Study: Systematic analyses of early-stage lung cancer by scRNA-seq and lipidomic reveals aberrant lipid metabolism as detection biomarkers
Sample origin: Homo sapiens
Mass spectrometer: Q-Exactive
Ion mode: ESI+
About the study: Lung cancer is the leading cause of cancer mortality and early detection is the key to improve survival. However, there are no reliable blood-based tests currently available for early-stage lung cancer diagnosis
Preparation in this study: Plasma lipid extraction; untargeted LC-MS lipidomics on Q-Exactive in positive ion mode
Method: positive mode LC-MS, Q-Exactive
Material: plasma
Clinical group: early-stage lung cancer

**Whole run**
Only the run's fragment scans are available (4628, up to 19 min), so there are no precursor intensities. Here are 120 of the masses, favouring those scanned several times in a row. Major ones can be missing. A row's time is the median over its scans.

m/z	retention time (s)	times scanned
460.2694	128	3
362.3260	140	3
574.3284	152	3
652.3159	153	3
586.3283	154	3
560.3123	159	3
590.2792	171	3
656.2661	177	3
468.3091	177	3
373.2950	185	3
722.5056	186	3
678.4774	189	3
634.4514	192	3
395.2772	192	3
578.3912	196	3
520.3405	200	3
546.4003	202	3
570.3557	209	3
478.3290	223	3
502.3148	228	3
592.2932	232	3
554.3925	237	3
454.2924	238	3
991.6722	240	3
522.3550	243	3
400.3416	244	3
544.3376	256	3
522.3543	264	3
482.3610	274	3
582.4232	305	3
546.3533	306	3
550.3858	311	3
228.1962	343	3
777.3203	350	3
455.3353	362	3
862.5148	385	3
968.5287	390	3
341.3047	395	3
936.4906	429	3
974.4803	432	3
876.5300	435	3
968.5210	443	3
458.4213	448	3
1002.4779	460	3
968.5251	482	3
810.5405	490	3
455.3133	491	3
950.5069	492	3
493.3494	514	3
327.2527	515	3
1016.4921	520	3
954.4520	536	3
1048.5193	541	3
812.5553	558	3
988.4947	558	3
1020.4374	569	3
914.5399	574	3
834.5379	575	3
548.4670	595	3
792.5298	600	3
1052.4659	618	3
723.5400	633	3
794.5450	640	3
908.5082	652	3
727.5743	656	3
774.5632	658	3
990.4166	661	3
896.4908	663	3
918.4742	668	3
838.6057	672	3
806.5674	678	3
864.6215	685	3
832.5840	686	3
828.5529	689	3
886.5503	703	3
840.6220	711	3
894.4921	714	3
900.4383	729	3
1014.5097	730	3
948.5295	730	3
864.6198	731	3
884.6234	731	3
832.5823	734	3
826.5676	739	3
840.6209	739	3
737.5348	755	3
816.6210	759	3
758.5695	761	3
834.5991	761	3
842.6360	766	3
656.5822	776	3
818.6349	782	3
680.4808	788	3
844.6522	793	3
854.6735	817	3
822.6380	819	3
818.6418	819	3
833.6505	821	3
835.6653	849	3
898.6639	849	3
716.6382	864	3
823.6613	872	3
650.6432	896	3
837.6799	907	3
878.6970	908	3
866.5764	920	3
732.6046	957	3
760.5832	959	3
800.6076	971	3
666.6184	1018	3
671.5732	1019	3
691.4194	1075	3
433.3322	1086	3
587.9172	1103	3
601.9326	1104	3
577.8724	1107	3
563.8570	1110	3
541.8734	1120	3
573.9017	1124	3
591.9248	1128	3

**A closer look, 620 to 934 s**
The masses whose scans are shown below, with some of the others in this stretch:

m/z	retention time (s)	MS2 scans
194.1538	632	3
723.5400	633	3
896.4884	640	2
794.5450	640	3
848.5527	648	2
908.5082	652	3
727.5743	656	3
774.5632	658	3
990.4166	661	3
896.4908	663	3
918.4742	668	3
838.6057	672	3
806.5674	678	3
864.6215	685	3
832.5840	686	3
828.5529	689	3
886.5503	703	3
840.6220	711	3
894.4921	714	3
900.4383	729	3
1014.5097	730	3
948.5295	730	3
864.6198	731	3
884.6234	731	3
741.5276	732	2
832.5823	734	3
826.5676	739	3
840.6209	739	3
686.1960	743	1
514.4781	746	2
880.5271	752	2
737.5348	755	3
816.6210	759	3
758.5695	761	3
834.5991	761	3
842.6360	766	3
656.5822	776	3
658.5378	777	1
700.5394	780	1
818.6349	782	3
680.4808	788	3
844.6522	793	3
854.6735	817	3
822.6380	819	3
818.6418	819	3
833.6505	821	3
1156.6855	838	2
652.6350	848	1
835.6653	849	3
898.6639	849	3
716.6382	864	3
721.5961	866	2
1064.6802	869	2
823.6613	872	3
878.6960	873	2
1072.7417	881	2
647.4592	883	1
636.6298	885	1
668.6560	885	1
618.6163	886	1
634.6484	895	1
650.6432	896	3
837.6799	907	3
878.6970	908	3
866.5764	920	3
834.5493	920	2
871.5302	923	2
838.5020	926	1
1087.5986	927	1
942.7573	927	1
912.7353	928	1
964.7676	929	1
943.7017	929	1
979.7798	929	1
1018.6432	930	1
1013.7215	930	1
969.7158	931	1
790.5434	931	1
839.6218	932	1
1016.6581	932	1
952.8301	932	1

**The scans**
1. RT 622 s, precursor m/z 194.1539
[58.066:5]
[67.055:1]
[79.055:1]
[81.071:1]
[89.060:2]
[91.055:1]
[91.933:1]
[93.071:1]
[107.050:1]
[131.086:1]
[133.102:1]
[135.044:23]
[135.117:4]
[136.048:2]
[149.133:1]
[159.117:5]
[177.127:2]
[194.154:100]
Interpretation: C12H20NO+; most likely C12H19NO as [M+H]+. No structure assigned.

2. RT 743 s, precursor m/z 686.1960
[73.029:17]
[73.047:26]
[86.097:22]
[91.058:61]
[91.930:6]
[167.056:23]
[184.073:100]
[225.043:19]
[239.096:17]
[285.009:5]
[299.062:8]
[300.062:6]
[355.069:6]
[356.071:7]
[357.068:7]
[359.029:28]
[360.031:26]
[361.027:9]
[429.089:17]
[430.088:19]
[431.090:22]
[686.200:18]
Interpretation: Likely siloxane background ion. This scan alone may not settle the call. (p = 0.71)

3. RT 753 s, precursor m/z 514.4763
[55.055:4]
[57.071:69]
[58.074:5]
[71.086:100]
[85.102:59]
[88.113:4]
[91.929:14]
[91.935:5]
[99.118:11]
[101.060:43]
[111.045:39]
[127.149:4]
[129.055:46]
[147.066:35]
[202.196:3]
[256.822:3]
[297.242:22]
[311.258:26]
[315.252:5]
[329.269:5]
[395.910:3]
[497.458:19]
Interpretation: By mass alone: 99.118 C7H15+, 85.102 C6H13+, 71.086 C5H11+, 57.071 C4H9+.

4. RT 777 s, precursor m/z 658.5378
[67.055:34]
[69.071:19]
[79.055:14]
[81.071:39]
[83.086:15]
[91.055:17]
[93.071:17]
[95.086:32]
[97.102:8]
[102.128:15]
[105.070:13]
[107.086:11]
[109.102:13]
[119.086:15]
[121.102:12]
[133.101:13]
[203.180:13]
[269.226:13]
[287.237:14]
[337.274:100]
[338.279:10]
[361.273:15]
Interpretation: The ion is C41H72NO5+. (p = 1.00). Class: Glycerolipids.
Fragment ions:
67.055 C5H7+
69.071 C5H9+
79.055 C6H7+
81.071 C6H9+
83.086 C6H11+
91.055 C7H7+
93.071 C7H9+
95.086 C7H11+
97.102 C7H13+
105.070 C8H9+
107.086 C8H11+
109.102 C8H13+
119.086 C9H11+
121.102 C9H13+
133.101 C10H13+
203.180 C15H23+
269.226 C20H29+
287.237 C20H31O+
337.274 C21H37O3+
361.273 C23H37O3+

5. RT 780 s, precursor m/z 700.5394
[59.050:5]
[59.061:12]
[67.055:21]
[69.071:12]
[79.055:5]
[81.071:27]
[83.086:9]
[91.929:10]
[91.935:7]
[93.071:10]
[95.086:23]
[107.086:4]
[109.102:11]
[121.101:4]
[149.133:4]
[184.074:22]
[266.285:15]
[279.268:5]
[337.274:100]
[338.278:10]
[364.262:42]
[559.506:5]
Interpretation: By mass alone: 109.102 C8H13+, 95.086 C7H11+, 93.071 C7H9+, 83.086 C6H11+, 81.071 C6H9+, 79.055 C6H7+, 69.071 C5H9+, 67.055 C5H7+, 59.061 C2H7N2+.

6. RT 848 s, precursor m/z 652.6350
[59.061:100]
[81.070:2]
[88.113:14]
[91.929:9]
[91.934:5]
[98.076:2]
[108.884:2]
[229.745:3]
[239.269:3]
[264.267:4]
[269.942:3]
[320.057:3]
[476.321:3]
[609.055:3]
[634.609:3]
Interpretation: By mass alone: 88.113 C5H14N+, 59.061 C2H7N2+.

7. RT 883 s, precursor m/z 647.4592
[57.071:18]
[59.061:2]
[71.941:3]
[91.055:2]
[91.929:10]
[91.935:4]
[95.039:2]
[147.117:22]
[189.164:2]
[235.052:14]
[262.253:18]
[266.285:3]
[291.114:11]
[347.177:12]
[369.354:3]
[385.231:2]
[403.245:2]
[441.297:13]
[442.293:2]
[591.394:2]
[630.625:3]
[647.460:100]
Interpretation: C42H64O3P+; most likely C42H63O3P as [M+H]+. No structure assigned. (p = 0.90). Class: Benzene and substituted derivatives.
Fragment ions:
57.071 C4H9+
91.055 C7H7+
147.117 C11H15+
189.164 C14H21+
235.052 C12H12O3P+
291.114 C16H20O3P+
347.177 C20H28O3P+
369.354 C27H45+
647.460 C42H64O3P+ (precursor)

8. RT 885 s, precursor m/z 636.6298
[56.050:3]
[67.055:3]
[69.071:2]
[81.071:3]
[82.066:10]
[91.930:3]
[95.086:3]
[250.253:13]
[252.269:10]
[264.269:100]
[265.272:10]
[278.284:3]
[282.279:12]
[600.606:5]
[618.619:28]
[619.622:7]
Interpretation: Lipid: Cer 18:1;O2/23:0 (C41H81NO3, [M+H]+).
Fragment ions:
82.066 C5H8N+
250.253 C17H32N+
252.269 C17H34N+
264.269 C18H34N+
282.279 C18H36NO+
600.606 C41H78NO+ (loss of 2 H2O)
618.619 C41H80NO2+ (loss of H2O)

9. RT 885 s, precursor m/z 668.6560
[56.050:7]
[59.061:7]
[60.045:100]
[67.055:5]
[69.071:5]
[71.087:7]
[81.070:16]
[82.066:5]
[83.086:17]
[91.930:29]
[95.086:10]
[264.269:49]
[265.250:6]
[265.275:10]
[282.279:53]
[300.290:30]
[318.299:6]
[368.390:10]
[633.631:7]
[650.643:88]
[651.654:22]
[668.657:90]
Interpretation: Tentatively the lipid Cer 42:0;O3 (C42H85NO4, [M+H]+). (p = 0.70).
Fragment ions:
56.050 C3H6N+
60.045 C2H6NO+
67.055 C5H7+
69.071 C5H9+
71.087 C5H11+
81.070 C6H9+
82.066 C5H8N+
83.086 C6H11+
95.086 C7H11+
264.269 C18H34N+
282.279 C18H36NO+
300.290 C18H38NO2+
368.390 C24H50NO+
650.643 C42H84NO3+ (loss of H2O)
668.657 C42H86NO4+ (precursor)

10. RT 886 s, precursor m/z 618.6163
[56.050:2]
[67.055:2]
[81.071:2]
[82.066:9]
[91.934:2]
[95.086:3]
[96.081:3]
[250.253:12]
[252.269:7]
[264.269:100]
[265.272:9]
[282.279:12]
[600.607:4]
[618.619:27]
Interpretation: Appears at about the same time as scan 8, and together they fit one molecule, C41H81NO3, as [M+H]+ there and [M+H-H2O]+ here. So this ion is probably C41H80NO2+.
Fragment ions:
82.066 C5H8N+
250.253 C17H32N+
252.269 C17H34N+
264.269 C18H34N+
282.279 C18H36NO+
618.619 C41H80NO2+ (precursor)

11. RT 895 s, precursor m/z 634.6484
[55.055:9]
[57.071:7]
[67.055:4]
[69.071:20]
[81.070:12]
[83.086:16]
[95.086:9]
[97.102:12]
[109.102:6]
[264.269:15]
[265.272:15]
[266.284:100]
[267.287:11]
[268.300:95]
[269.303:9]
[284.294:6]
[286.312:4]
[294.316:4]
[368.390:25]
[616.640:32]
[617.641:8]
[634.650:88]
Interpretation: Tentative composition C42H84NO2+. This scan alone may not settle the call. (p = 0.87).
Fragment ions:
55.055 C4H7+
57.071 C4H9+
69.071 C5H9+
81.070 C6H9+
83.086 C6H11+
95.086 C7H11+
97.102 C7H13+
109.102 C8H13+
264.269 C18H34N+
266.284 C18H36N+
268.300 C18H38N+
284.294 C18H38NO+
368.390 C24H50NO+
616.640 C42H82NO+ (loss of H2O)
634.650 C42H84NO2+ (precursor)

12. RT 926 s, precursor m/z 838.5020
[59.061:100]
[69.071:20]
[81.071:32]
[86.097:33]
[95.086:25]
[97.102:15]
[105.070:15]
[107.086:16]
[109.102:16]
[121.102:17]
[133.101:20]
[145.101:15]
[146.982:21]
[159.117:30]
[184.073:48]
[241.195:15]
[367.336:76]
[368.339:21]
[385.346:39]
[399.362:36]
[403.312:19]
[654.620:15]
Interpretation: By mass alone: 159.117 C12H15+, 145.101 C11H13+, 133.101 C10H13+, 121.102 C9H13+, 109.102 C8H13+, 107.086 C8H11+, 105.070 C8H9+, 97.102 C7H13+, 95.086 C7H11+, 86.097 C5H12N+, 81.071 C6H9+, 69.071 C5H9+, 59.061 C2H7N2+.

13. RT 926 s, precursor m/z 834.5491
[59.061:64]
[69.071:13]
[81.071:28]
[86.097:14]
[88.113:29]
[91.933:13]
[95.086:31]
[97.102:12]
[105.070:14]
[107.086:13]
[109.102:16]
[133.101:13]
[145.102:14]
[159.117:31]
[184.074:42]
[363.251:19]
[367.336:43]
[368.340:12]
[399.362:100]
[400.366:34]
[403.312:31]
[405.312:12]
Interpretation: By mass alone: 159.117 C12H15+, 145.102 C11H13+, 133.101 C10H13+, 109.102 C8H13+, 107.086 C8H11+, 105.070 C8H9+, 97.102 C7H13+, 95.086 C7H11+, 88.113 C5H14N+, 86.097 C5H12N+, 81.071 C6H9+, 69.071 C5H9+, 59.061 C2H7N2+.

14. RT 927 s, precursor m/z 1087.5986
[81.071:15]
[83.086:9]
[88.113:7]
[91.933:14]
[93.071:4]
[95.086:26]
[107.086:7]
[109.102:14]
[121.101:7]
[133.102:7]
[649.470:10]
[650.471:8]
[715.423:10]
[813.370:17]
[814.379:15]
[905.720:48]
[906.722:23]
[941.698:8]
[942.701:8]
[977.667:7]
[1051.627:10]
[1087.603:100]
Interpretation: Losses from the precursor: HCl to 1051.627. By mass alone: 133.102 C10H13+, 121.101 C9H13+, 109.102 C8H13+, 107.086 C8H11+, 95.086 C7H11+, 93.071 C7H9+, 88.113 C5H14N+, 83.086 C6H11+, 81.071 C6H9+.

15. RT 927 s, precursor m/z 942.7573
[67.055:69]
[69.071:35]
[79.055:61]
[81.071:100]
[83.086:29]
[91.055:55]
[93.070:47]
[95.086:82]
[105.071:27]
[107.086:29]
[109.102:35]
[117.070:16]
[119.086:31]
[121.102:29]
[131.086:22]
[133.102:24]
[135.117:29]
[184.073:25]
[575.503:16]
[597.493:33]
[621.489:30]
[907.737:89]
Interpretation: Tentative composition C61H100NO6+. (p = 0.88). Class: Glycerolipids.
Fragment ions:
67.055 C5H7+
69.071 C5H9+
79.055 C6H7+
81.071 C6H9+
83.086 C6H11+
91.055 C7H7+
93.070 C7H9+
95.086 C7H11+
105.071 C8H9+
107.086 C8H11+
109.102 C8H13+
117.070 C9H9+
119.086 C9H11+
121.102 C9H13+
131.086 C10H11+
133.102 C10H13+
135.117 C10H15+
575.503 C37H67O4+
597.493 C39H65O4+
621.489 C41H65O4+

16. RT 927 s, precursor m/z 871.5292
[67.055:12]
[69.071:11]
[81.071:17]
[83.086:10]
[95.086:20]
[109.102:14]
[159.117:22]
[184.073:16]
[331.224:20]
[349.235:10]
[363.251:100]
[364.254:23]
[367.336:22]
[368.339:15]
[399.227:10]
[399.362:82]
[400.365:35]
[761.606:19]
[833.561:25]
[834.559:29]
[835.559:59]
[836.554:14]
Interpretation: Losses from the precursor: HCl to 835.559. By mass alone: 109.102 C8H13+, 95.086 C7H11+, 83.086 C6H11+, 81.071 C6H9+, 69.071 C5H9+, 67.055 C5H7+.

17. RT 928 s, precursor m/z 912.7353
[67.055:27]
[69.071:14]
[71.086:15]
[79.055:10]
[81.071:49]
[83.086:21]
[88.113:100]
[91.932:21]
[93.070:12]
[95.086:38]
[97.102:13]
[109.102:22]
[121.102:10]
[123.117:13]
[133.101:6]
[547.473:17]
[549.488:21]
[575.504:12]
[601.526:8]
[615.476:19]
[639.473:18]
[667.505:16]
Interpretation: By mass alone: 133.101 C10H13+, 123.117 C9H15+, 121.102 C9H13+, 109.102 C8H13+, 97.102 C7H13+, 95.086 C7H11+, 93.070 C7H9+, 88.113 C5H14N+, 83.086 C6H11+, 81.071 C6H9+, 79.055 C6H7+, 71.086 C5H11+, 69.071 C5H9+, 67.055 C5H7+.

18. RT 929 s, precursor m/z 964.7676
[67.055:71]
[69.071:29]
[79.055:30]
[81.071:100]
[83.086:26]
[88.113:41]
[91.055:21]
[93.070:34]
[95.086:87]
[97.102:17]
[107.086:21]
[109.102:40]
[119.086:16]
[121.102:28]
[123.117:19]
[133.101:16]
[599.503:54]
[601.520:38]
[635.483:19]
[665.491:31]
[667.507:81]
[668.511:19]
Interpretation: By mass alone: 133.101 C10H13+, 123.117 C9H15+, 121.102 C9H13+, 119.086 C9H11+, 109.102 C8H13+, 107.086 C8H11+, 97.102 C7H13+, 95.086 C7H11+, 93.070 C7H9+, 91.055 C7H7+, 88.113 C5H14N+, 83.086 C6H11+, 81.071 C6H9+, 79.055 C6H7+, 69.071 C5H9+, 67.055 C5H7+. Commonly read as 91.055 (benzyl or tropylium), though other structures fit.

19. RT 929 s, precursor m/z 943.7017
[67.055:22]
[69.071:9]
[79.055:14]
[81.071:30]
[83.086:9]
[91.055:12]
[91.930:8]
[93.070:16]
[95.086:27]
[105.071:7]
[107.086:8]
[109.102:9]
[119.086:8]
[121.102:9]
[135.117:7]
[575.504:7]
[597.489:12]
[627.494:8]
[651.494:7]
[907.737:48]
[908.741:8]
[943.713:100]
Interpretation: Tentative composition C58H96NaO8+. This ion alone may not settle the call. (p = 0.55).
Fragment ions:
67.055 C5H7+
69.071 C5H9+
79.055 C6H7+
81.071 C6H9+
83.086 C6H11+
91.055 C7H7+
93.070 C7H9+
95.086 C7H11+
105.071 C8H9+
107.086 C8H11+
109.102 C8H13+
119.086 C9H11+
121.102 C9H13+
135.117 C10H15+
627.494 C38H68NaO5+
651.494 C40H68NaO5+
943.713 C58H96NaO8+ (precursor)

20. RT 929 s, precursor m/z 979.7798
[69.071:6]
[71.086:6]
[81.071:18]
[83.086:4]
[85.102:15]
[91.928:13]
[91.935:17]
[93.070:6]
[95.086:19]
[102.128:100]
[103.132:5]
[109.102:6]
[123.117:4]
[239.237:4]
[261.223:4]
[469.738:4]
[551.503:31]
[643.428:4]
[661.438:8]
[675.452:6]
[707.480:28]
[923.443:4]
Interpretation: By mass alone: 109.102 C8H13+, 102.128 C6H16N+, 95.086 C7H11+, 93.070 C7H9+, 85.102 C6H13+, 81.071 C6H9+, 71.086 C5H11+, 69.071 C5H9+.

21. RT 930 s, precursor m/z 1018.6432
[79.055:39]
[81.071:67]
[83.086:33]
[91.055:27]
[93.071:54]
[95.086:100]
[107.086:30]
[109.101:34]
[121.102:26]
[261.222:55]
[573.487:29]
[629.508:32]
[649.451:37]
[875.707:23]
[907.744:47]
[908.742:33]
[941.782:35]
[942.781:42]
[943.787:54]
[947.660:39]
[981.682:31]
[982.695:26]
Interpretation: By mass alone: 121.102 C9H13+, 109.101 C8H13+, 107.086 C8H11+, 95.086 C7H11+, 93.071 C7H9+, 91.055 C7H7+, 83.086 C6H11+, 81.071 C6H9+, 79.055 C6H7+. Commonly read as 91.055 (benzyl or tropylium), though other structures fit.

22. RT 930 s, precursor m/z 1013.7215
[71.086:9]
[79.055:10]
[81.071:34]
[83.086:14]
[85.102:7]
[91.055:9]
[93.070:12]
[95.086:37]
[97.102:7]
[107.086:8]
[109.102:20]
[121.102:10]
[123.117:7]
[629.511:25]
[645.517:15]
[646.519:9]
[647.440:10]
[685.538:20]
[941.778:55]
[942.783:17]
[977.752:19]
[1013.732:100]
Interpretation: Losses from the precursor: HCl to 977.752. By mass alone: 123.117 C9H15+, 121.102 C9H13+, 109.102 C8H13+, 107.086 C8H11+, 97.102 C7H13+, 95.086 C7H11+, 93.070 C7H9+, 91.055 C7H7+, 85.102 C6H13+, 83.086 C6H11+, 81.071 C6H9+, 79.055 C6H7+, 71.086 C5H11+. Commonly read as 91.055 (benzyl or tropylium), though other structures fit.

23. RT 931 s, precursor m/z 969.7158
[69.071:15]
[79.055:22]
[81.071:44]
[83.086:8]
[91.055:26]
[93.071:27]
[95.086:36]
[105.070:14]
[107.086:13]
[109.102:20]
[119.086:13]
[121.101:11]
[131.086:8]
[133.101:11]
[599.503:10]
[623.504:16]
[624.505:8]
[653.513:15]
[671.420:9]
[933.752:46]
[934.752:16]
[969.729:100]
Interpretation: By mass alone: 133.101 C10H13+, 131.086 C10H11+, 121.101 C9H13+, 119.086 C9H11+, 109.102 C8H13+, 107.086 C8H11+, 105.070 C8H9+, 95.086 C7H11+, 93.071 C7H9+, 91.055 C7H7+, 83.086 C6H11+, 81.071 C6H9+, 79.055 C6H7+, 69.071 C5H9+. Commonly read as 91.055 (benzyl or tropylium), though other structures fit.

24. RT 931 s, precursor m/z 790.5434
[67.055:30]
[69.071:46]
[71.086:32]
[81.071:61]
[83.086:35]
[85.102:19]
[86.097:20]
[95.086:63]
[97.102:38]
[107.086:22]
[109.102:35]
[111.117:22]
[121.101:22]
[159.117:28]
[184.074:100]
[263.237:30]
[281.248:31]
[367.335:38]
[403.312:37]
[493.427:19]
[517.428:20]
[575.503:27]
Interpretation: By mass alone: 159.117 C12H15+, 121.101 C9H13+, 111.117 C8H15+, 109.102 C8H13+, 107.086 C8H11+, 97.102 C7H13+, 95.086 C7H11+, 86.097 C5H12N+, 85.102 C6H13+, 83.086 C6H11+, 81.071 C6H9+, 71.086 C5H11+, 69.071 C5H9+, 67.055 C5H7+.

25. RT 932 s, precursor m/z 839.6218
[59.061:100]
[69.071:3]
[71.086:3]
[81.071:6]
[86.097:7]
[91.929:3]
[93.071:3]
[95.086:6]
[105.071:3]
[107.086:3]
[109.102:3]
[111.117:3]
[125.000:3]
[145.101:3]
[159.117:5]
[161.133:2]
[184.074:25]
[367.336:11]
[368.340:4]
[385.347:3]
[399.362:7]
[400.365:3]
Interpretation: By mass alone: 159.117 C12H15+, 95.086 C7H11+, 86.097 C5H12N+, 81.071 C6H9+, 59.061 C2H7N2+.

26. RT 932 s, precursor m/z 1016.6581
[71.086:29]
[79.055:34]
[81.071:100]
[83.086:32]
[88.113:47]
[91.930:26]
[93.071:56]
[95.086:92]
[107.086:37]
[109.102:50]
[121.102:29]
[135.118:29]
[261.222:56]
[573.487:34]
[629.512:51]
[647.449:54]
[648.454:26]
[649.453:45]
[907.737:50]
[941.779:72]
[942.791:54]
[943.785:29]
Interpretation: By mass alone: 135.118 C10H15+, 121.102 C9H13+, 109.102 C8H13+, 107.086 C8H11+, 95.086 C7H11+, 93.071 C7H9+, 88.113 C5H14N+, 83.086 C6H11+, 81.071 C6H9+, 79.055 C6H7+, 71.086 C5H11+.

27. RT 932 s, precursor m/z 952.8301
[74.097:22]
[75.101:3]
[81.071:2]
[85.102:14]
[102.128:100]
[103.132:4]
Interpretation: Tentative composition C61H110NO6+. (p = 0.69).
Fragment ions:
85.102 C6H13+

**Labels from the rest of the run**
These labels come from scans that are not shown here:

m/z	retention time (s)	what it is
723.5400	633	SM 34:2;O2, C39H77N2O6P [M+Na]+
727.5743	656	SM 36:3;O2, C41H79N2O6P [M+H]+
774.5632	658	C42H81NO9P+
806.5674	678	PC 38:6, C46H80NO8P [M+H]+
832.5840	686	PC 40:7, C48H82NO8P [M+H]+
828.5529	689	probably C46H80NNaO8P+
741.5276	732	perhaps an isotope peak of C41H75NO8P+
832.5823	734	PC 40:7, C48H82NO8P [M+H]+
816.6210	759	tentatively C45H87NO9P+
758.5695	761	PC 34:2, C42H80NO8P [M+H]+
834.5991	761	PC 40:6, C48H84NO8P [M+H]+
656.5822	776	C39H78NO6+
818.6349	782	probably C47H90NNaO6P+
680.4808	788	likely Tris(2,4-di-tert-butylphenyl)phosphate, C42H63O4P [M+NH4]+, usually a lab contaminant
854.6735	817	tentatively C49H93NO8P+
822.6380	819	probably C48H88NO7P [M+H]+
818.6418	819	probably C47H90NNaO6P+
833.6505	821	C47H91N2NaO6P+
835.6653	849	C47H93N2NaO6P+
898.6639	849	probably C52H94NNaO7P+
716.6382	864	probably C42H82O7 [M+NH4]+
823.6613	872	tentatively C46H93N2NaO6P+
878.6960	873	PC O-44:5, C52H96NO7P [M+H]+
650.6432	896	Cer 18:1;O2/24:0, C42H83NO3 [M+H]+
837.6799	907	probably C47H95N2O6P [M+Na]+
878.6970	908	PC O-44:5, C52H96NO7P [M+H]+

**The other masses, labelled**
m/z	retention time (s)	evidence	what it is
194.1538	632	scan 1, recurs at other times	probably C12H19NO [M+H]+ (perhaps background, or a peak's tail)
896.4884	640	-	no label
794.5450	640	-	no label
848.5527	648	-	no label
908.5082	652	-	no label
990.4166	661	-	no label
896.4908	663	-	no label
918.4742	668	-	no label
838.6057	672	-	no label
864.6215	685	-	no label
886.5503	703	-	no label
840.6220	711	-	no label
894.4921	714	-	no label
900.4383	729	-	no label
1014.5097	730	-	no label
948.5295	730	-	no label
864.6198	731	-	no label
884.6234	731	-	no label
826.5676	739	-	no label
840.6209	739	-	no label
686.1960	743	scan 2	probably a siloxane background ion
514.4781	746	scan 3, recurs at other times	no label (perhaps background, or a peak's tail)
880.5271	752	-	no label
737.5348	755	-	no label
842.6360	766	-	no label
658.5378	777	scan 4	C41H72NO5+
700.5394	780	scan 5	no label
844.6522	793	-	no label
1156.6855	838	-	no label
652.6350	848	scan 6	no label
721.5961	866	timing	probably [M+Na]+ of the molecule that gives 716.6382 (C42H82O7)
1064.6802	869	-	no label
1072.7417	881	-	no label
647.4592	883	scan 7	probably C42H63O3P [M+H]+
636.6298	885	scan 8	Cer 18:1;O2/23:0, C41H81NO3 [M+H]+
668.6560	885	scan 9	tentatively Cer 42:0;O3, C42H85NO4 [M+H]+
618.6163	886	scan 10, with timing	probably [M+H-H2O]+ of the molecule that gives 636.6298 (Cer 18:1;O2/23:0)
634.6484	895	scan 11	tentatively C42H84NO2+
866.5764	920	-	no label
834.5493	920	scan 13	no label
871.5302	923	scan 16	no label
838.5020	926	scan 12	no label
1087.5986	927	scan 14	no label
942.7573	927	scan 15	tentatively C61H100NO6+
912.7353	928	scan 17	no label
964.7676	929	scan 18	no label
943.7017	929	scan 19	tentatively C58H96NaO8+
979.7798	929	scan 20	no label
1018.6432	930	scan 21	no label
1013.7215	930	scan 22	no label
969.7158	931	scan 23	no label
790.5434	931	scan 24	no label
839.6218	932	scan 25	no label
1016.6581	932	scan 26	no label
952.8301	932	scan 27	tentatively C61H110NO6+

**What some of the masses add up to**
- At 864 s, 2 masses probably come from one molecule, C42H82O7: 716.6382 [M+NH4]+ and 721.5961 [M+Na]+.
- At 885 s, 2 masses probably come from one molecule, Cer 18:1;O2/23:0 (C41H81NO3): 636.6298 [M+H]+ and 618.6163 [M+H-H2O]+.